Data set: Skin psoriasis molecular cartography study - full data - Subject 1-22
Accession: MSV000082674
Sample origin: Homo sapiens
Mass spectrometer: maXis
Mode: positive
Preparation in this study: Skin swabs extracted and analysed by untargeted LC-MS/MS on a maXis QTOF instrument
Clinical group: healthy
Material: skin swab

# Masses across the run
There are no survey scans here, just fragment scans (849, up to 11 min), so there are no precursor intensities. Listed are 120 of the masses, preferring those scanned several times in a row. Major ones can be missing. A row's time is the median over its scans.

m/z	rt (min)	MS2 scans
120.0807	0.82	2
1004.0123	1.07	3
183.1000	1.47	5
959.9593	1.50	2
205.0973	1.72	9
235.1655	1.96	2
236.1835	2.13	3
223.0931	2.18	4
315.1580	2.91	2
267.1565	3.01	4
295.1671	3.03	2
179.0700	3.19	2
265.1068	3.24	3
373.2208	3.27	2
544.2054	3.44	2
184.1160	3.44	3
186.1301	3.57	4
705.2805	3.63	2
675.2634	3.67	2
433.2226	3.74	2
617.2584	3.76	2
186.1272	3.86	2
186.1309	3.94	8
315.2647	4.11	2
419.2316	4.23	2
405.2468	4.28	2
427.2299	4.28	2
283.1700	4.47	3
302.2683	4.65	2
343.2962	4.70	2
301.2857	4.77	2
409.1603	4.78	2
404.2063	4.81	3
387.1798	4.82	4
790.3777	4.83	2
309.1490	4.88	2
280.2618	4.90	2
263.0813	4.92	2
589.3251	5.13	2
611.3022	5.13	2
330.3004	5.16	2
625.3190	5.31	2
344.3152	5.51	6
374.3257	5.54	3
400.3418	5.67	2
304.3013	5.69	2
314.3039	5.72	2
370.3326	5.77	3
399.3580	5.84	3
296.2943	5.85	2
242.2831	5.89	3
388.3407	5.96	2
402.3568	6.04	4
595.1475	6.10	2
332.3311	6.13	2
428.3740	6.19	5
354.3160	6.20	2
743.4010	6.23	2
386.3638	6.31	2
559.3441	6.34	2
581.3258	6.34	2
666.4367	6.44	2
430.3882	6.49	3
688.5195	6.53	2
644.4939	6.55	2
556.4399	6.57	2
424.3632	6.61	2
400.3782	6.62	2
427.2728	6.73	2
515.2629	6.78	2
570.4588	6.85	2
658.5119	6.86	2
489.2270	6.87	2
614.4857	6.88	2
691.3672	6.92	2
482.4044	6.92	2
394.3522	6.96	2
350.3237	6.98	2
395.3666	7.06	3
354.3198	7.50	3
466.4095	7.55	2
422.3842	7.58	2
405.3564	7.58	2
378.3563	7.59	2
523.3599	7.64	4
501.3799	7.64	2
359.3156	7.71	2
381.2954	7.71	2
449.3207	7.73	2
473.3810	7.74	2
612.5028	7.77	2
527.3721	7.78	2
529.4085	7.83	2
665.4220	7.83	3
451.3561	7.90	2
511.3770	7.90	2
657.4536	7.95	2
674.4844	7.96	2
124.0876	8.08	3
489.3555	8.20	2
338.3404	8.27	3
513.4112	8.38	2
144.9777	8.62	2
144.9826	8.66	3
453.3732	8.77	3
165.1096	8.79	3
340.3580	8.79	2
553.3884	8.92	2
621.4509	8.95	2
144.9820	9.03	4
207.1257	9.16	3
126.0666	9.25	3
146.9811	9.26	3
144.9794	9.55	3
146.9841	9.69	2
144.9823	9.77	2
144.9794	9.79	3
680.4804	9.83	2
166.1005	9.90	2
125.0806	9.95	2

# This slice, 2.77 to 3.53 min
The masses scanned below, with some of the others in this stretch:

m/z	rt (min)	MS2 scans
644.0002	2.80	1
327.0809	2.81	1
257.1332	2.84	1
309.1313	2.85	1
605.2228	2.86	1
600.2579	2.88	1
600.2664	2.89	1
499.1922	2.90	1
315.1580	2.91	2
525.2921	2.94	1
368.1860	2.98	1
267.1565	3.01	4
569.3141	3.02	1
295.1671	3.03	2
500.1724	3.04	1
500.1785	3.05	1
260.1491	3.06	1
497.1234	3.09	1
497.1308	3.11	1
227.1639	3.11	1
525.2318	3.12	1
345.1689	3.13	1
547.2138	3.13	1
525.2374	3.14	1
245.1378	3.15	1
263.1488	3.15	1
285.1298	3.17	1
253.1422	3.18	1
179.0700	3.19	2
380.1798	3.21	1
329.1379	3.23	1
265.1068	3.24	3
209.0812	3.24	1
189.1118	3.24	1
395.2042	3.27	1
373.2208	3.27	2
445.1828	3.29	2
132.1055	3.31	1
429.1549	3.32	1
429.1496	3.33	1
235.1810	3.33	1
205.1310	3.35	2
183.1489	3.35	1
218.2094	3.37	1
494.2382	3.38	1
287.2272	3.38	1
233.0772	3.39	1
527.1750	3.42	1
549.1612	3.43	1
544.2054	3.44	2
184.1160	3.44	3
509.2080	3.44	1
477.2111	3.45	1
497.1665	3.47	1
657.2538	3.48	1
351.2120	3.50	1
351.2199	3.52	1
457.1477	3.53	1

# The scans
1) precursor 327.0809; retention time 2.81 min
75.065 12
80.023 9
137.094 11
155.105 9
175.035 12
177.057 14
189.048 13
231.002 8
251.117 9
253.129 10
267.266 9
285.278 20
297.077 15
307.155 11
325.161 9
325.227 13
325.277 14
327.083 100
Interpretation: Ion formula probably C16H16NaO6+. A better scan would help confirm this.

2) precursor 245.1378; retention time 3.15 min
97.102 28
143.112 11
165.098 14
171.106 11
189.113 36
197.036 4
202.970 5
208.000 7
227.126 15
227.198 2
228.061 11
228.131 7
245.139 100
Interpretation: Ion formula probably C12H21O5+. A better scan would help confirm this. Estimated probability 0.78.
Annotated peaks:
m/z 245.139 precursor
m/z 227.126 C12H19O4+ loss of H2O
m/z 189.113 C9H17O4+ loss of C3H4O
m/z 97.102 C7H13+

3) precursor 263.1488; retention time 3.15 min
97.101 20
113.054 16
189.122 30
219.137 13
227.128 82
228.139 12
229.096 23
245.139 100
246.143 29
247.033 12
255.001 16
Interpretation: Ion C12H23O6+, likely [M+H]+ of C12H22O6; structure open. Estimated probability 0.93. Class: Hydroxy acids and derivatives. A better scan would help confirm this.
Annotated peaks:
m/z 245.139 C12H21O5+ loss of H2O
m/z 227.128 C12H19O4+ loss of 2 H2O
m/z 97.101 C7H13+

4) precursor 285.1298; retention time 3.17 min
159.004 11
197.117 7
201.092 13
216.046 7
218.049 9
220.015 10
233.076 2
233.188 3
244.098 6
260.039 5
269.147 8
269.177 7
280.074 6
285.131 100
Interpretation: Elutes with scan 3, and together they fit one molecule, C12H22O6, as [M+H]+ there and [M+Na]+ here. So this ion is probably C12H22NaO6+.

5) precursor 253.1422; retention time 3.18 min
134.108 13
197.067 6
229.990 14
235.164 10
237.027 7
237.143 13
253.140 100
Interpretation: Ion formula probably C12H22NaO4+. A better scan would help confirm this.

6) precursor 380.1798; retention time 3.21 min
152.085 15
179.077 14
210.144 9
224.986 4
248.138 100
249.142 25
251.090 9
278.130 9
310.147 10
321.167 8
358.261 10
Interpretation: Tentatively CCCCCC(=O)Cc1cnc2ccn(C3OC(CO)C(O)C3O)c(=O)n12 (C18H25N3O6, [M+H]+). A better scan would help confirm this. Estimated probability 0.63.
Annotated peaks:
m/z 278.130 C17H16N3O+
m/z 251.090 C13H15O5+
m/z 248.138 C13H18N3O2+
m/z 210.144 C7H20N3O4+
Candidates for C18H25N3O6 [M+H]+, with the chance of each:
0.63 CCCCCC(=O)Cc1cnc2ccn(C3OC(CO)C(O)C3O)c(=O)n12
0.37 none of these

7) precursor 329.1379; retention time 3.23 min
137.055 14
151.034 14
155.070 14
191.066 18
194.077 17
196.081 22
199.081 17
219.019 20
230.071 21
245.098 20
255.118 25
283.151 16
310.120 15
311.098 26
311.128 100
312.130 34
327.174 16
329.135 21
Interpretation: Ion formula probably C19H21O5+. Some main peaks are unassigned, so the spectrum may be mixed.

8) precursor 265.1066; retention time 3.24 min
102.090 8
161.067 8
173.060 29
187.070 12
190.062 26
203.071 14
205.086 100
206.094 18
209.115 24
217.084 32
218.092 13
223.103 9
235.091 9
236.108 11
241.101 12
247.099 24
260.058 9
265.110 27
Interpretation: Ion formula probably C14H17O5+. A better scan would help confirm this. Estimated probability 0.86.
Annotated peaks:
m/z 218.092 C13H14O3+•
m/z 209.115 C12H17O3+ loss of C2O2
m/z 206.094 C12H14O3+•
m/z 205.086 C12H13O3+ loss of C2H4O2
m/z 203.071 C12H11O3+ loss of C2H6O2
m/z 190.062 C11H10O3+•
m/z 173.060 C11H9O2+ loss of C3H8O3

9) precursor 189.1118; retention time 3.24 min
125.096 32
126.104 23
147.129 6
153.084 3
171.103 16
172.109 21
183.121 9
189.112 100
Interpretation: Ion C9H17O4+, likely [M+H]+ of C9H16O4; structure open. Estimated probability 0.95.
Annotated peaks:
m/z 189.112 precursor
m/z 171.103 C9H15O3+ loss of H2O
m/z 125.096 C8H13O+ loss of CH2O2 + H2O
Candidates for C9H16O4 [M+H]+, with the chance of each:
0.34 Azelaic acid, O=C(O)CCCCCCCC(=O)O
0.66 none of these

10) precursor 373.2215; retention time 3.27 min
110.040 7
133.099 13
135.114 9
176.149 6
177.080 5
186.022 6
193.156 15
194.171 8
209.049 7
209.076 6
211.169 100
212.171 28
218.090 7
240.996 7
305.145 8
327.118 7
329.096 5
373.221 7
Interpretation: Ion C19H33O7+, likely [M+H]+ of C19H32O7; structure open. Estimated probability 0.89. Class: Fatty Acyls.
Annotated peaks:
m/z 373.221 precursor
m/z 211.169 C13H23O2+

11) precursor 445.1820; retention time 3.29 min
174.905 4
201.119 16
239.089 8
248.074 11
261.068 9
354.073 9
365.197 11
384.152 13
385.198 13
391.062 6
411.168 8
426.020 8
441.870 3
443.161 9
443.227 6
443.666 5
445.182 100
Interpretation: Ion formula probably C22H30NaO8+. A better scan would help confirm this.

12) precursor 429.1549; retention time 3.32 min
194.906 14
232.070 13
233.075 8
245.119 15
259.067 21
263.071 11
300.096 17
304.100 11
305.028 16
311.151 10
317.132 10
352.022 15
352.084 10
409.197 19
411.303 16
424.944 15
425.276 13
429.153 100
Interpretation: Ion formula probably C21H26NaO8+. A better scan would help confirm this.

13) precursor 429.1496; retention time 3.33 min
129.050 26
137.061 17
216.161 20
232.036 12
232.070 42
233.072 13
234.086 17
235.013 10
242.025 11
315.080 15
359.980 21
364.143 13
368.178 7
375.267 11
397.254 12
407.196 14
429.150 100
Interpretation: Ion formula probably C21H26NaO8+. A better scan would help confirm this.

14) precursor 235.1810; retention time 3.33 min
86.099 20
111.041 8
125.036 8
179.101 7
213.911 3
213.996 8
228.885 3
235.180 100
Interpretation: Ion formula probably C14H23N2O+.

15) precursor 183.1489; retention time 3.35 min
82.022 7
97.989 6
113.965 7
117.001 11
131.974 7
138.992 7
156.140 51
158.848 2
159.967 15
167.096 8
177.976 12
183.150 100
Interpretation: Composition C10H19N2O+; not identified further. A better scan would help confirm this.

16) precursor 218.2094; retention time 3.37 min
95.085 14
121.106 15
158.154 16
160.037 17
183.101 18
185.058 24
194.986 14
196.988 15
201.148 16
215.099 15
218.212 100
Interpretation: Ion formula probably C12H28NO2+. A better scan would help confirm this.

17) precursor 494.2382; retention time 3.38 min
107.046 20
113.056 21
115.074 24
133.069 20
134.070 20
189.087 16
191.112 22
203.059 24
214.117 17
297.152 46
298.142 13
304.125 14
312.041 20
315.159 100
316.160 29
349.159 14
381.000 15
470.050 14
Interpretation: Composition C25H36NO9+; not identified further.

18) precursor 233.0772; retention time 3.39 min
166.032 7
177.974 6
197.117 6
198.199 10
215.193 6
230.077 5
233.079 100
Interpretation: Ion formula probably C11H14NaO4+. A better scan would help confirm this.

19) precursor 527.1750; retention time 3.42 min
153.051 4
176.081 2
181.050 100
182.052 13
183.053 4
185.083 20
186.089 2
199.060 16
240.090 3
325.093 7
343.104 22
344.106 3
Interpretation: [M+H]+ of C24H30O13; a weak lead is COc1cc(C(=O)OCC2OC(Oc3cc(OC)c(OC)c(OC)c3)C(O)C(O)C2O)cc(OC)c1O or something close to it. Estimated probability 0.52. Class: Tannins.
Annotated peaks:
m/z 343.104 C15H19O9+
m/z 325.093 C15H17O8+
m/z 199.060 C9H11O5+
m/z 181.050 C9H9O4+
Candidates for C24H30O13 [M+H]+, with the chance of each:
0.12 COc1cc(C(=O)OCC2OC(Oc3cc(OC)c(OC)c(OC)c3)C(O)C(O)C2O)cc(OC)c1O
0.04 COc1cc(OC)c(OC2OC(COC(=O)c3cc(OC)c(O)c(OC)c3)C(O)C(O)C2O)c(OC)c1 (in silico)
0.84 none of these

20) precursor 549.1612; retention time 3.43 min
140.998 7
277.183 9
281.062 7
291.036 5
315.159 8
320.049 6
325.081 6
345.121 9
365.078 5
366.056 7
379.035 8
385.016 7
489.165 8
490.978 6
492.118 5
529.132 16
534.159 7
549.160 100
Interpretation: Elutes with scan 19, and together they fit one molecule, C24H30O13, as [M+H]+ there and [M+Na]+ here. That would make the ion C24H30NaO13+.

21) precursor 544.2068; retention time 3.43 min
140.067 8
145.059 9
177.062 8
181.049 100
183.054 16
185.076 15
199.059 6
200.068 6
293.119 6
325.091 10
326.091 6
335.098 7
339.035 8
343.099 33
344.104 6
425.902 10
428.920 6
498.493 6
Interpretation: Comes out with scan 19, and together they fit one molecule, C24H30O13, as [M+H]+ there and [M+NH4]+ here. So this ion is probably C24H34NO13+.
Annotated peaks:
m/z 339.035 C14H11O10+
m/z 335.098 C13H19O10+
m/z 325.091 C15H17O8+
m/z 199.059 C9H11O5+
m/z 181.049 C9H9O4+
Candidates for C24H30O13 [M+NH4]+, with the chance of each:
0.16 COc1cc(C(=O)OCC2OC(Oc3cc(OC)c(OC)c(OC)c3)C(O)C(O)C2O)cc(OC)c1O
0.84 none of these

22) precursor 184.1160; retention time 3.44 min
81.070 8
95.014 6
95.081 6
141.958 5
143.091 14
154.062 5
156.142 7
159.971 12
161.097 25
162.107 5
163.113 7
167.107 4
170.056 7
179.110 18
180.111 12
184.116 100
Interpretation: Fragments with one fitting formula: 81.070 C6H9+.

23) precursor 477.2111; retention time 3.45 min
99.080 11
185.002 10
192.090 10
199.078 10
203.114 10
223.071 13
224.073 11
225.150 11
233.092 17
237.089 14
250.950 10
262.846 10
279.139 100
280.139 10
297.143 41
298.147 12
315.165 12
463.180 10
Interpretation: Composition C25H33O9+; not identified further. A better scan would help confirm this. Estimated probability 0.92.
Annotated peaks:
m/z 279.139 C19H19O2+
m/z 237.089 C16H13O2+
m/z 225.150 C13H21O3+
m/z 99.080 C6H11O+

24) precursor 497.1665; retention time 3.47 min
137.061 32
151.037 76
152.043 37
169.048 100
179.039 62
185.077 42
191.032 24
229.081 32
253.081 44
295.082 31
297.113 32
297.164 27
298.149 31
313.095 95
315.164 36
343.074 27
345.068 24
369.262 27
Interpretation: Composition C23H29O12+; not identified further. A better scan would help confirm this. Some main peaks are unassigned, so the spectrum may be mixed.

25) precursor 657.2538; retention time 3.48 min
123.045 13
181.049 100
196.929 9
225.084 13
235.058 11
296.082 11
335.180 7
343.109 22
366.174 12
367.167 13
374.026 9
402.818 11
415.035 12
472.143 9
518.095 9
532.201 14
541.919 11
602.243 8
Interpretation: Ion C34H41O13+, likely [M+H]+ of C34H40O13; structure open. A better scan would help confirm this. Estimated probability 0.77.
Annotated peaks:
m/z 367.167 C26H23O2+
m/z 343.109 C26H15O+
m/z 335.180 C26H23+
m/z 296.082 C21H12O2+•
m/z 235.058 C12H11O5+
m/z 181.049 C9H9O4+

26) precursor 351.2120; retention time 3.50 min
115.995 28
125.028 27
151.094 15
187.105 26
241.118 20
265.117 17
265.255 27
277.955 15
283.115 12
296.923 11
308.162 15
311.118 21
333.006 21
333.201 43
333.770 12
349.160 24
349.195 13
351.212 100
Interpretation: Ion formula probably C18H32NaO5+. Another ion of the same compound would help confirm this. Some main peaks are unassigned, so the spectrum may be mixed.

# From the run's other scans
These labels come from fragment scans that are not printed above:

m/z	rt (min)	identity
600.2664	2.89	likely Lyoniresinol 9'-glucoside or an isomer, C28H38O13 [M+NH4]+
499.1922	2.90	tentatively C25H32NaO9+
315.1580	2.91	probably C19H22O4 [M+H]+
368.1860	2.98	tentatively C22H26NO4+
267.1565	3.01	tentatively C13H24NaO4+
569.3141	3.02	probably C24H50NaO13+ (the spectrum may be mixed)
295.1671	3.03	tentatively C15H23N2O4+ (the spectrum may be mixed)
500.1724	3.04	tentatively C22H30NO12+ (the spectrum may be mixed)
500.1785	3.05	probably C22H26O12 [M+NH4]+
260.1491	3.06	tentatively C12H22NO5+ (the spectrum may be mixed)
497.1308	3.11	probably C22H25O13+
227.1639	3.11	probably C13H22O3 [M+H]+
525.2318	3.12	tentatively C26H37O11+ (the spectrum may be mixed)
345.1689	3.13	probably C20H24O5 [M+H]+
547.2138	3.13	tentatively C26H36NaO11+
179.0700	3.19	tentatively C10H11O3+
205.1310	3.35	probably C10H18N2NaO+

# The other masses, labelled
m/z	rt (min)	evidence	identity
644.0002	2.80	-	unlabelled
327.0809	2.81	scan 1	tentatively C16H16NaO6+
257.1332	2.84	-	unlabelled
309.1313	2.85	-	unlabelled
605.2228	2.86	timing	probably [M+Na]+ of the molecule that gives 600.2664 (likely Lyoniresinol 9'-glucoside or an isomer)
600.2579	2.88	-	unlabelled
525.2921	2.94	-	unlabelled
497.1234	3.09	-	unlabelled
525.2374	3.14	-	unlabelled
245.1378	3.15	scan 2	tentatively C12H21O5+
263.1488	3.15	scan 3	probably C12H22O6 [M+H]+
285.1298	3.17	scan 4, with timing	probably [M+Na]+ of the molecule that gives 263.1488 (C12H22O6)
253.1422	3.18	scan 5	tentatively C12H22NaO4+
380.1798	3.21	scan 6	tentatively CCCCCC(=O)Cc1cnc2ccn(C3OC(CO)C(O)C3O)c(=O)n12, C18H25N3O6 [M+H]+
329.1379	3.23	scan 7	tentatively C19H21O5+ (the spectrum may be mixed)
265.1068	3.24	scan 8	tentatively C14H17O5+
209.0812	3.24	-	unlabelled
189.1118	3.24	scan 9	probably C9H16O4 [M+H]+
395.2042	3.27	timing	probably [M+Na]+ of the molecule that gives 373.2208 (C19H32O7)
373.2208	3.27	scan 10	probably C19H32O7 [M+H]+
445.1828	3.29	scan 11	tentatively C22H30NaO8+
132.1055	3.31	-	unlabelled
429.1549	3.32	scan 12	tentatively C21H26NaO8+
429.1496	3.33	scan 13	tentatively C21H26NaO8+
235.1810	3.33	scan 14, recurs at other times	tentatively C14H23N2O+ (perhaps background, or a peak's tail)
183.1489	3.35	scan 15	probably C10H19N2O+
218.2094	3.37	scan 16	tentatively C12H28NO2+
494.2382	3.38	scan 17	probably C25H36NO9+
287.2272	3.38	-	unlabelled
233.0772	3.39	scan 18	tentatively C11H14NaO4+
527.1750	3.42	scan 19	tentatively COc1cc(C(=O)OCC2OC(Oc3cc(OC)c(OC)c(OC)c3)C(O)C(O)C2O)cc(OC)c1O or an isomer, C24H30O13 [M+H]+
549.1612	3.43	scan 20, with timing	probably [M+Na]+ of the molecule that gives 527.1750 (C24H30O13)
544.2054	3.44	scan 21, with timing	probably [M+NH4]+ of the molecule that gives 527.1750 (C24H30O13)
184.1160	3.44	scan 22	unlabelled
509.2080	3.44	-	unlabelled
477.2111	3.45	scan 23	probably C25H33O9+
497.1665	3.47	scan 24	probably C23H29O12+ (the spectrum may be mixed)
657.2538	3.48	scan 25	probably C34H40O13 [M+H]+
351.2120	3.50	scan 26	tentatively C18H32NaO5+ (the spectrum may be mixed)
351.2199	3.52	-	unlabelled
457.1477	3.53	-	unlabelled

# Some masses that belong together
- At 2.89 min, 2 masses probably come from one molecule, likely Lyoniresinol 9'-glucoside or an isomer (C28H38O13): 600.2664 [M+NH4]+ and 605.2228 [M+Na]+.
- At 3.15 min, 2 masses probably come from one molecule, C12H22O6: 263.1488 [M+H]+ and 285.1298 [M+Na]+.
- At 3.27 min, 2 masses probably come from one molecule, C19H32O7: 373.2208 [M+H]+ and 395.2042 [M+Na]+.
- At 3.42 min, 3 masses probably come from one molecule, tentatively COc1cc(C(=O)OCC2OC(Oc3cc(OC)c(OC)c(OC)c3)C(O)C(O)C2O)cc(OC)c1O or an isomer (C24H30O13): 527.1750 [M+H]+, 549.1612 [M+Na]+ and 544.2054 [M+NH4]+.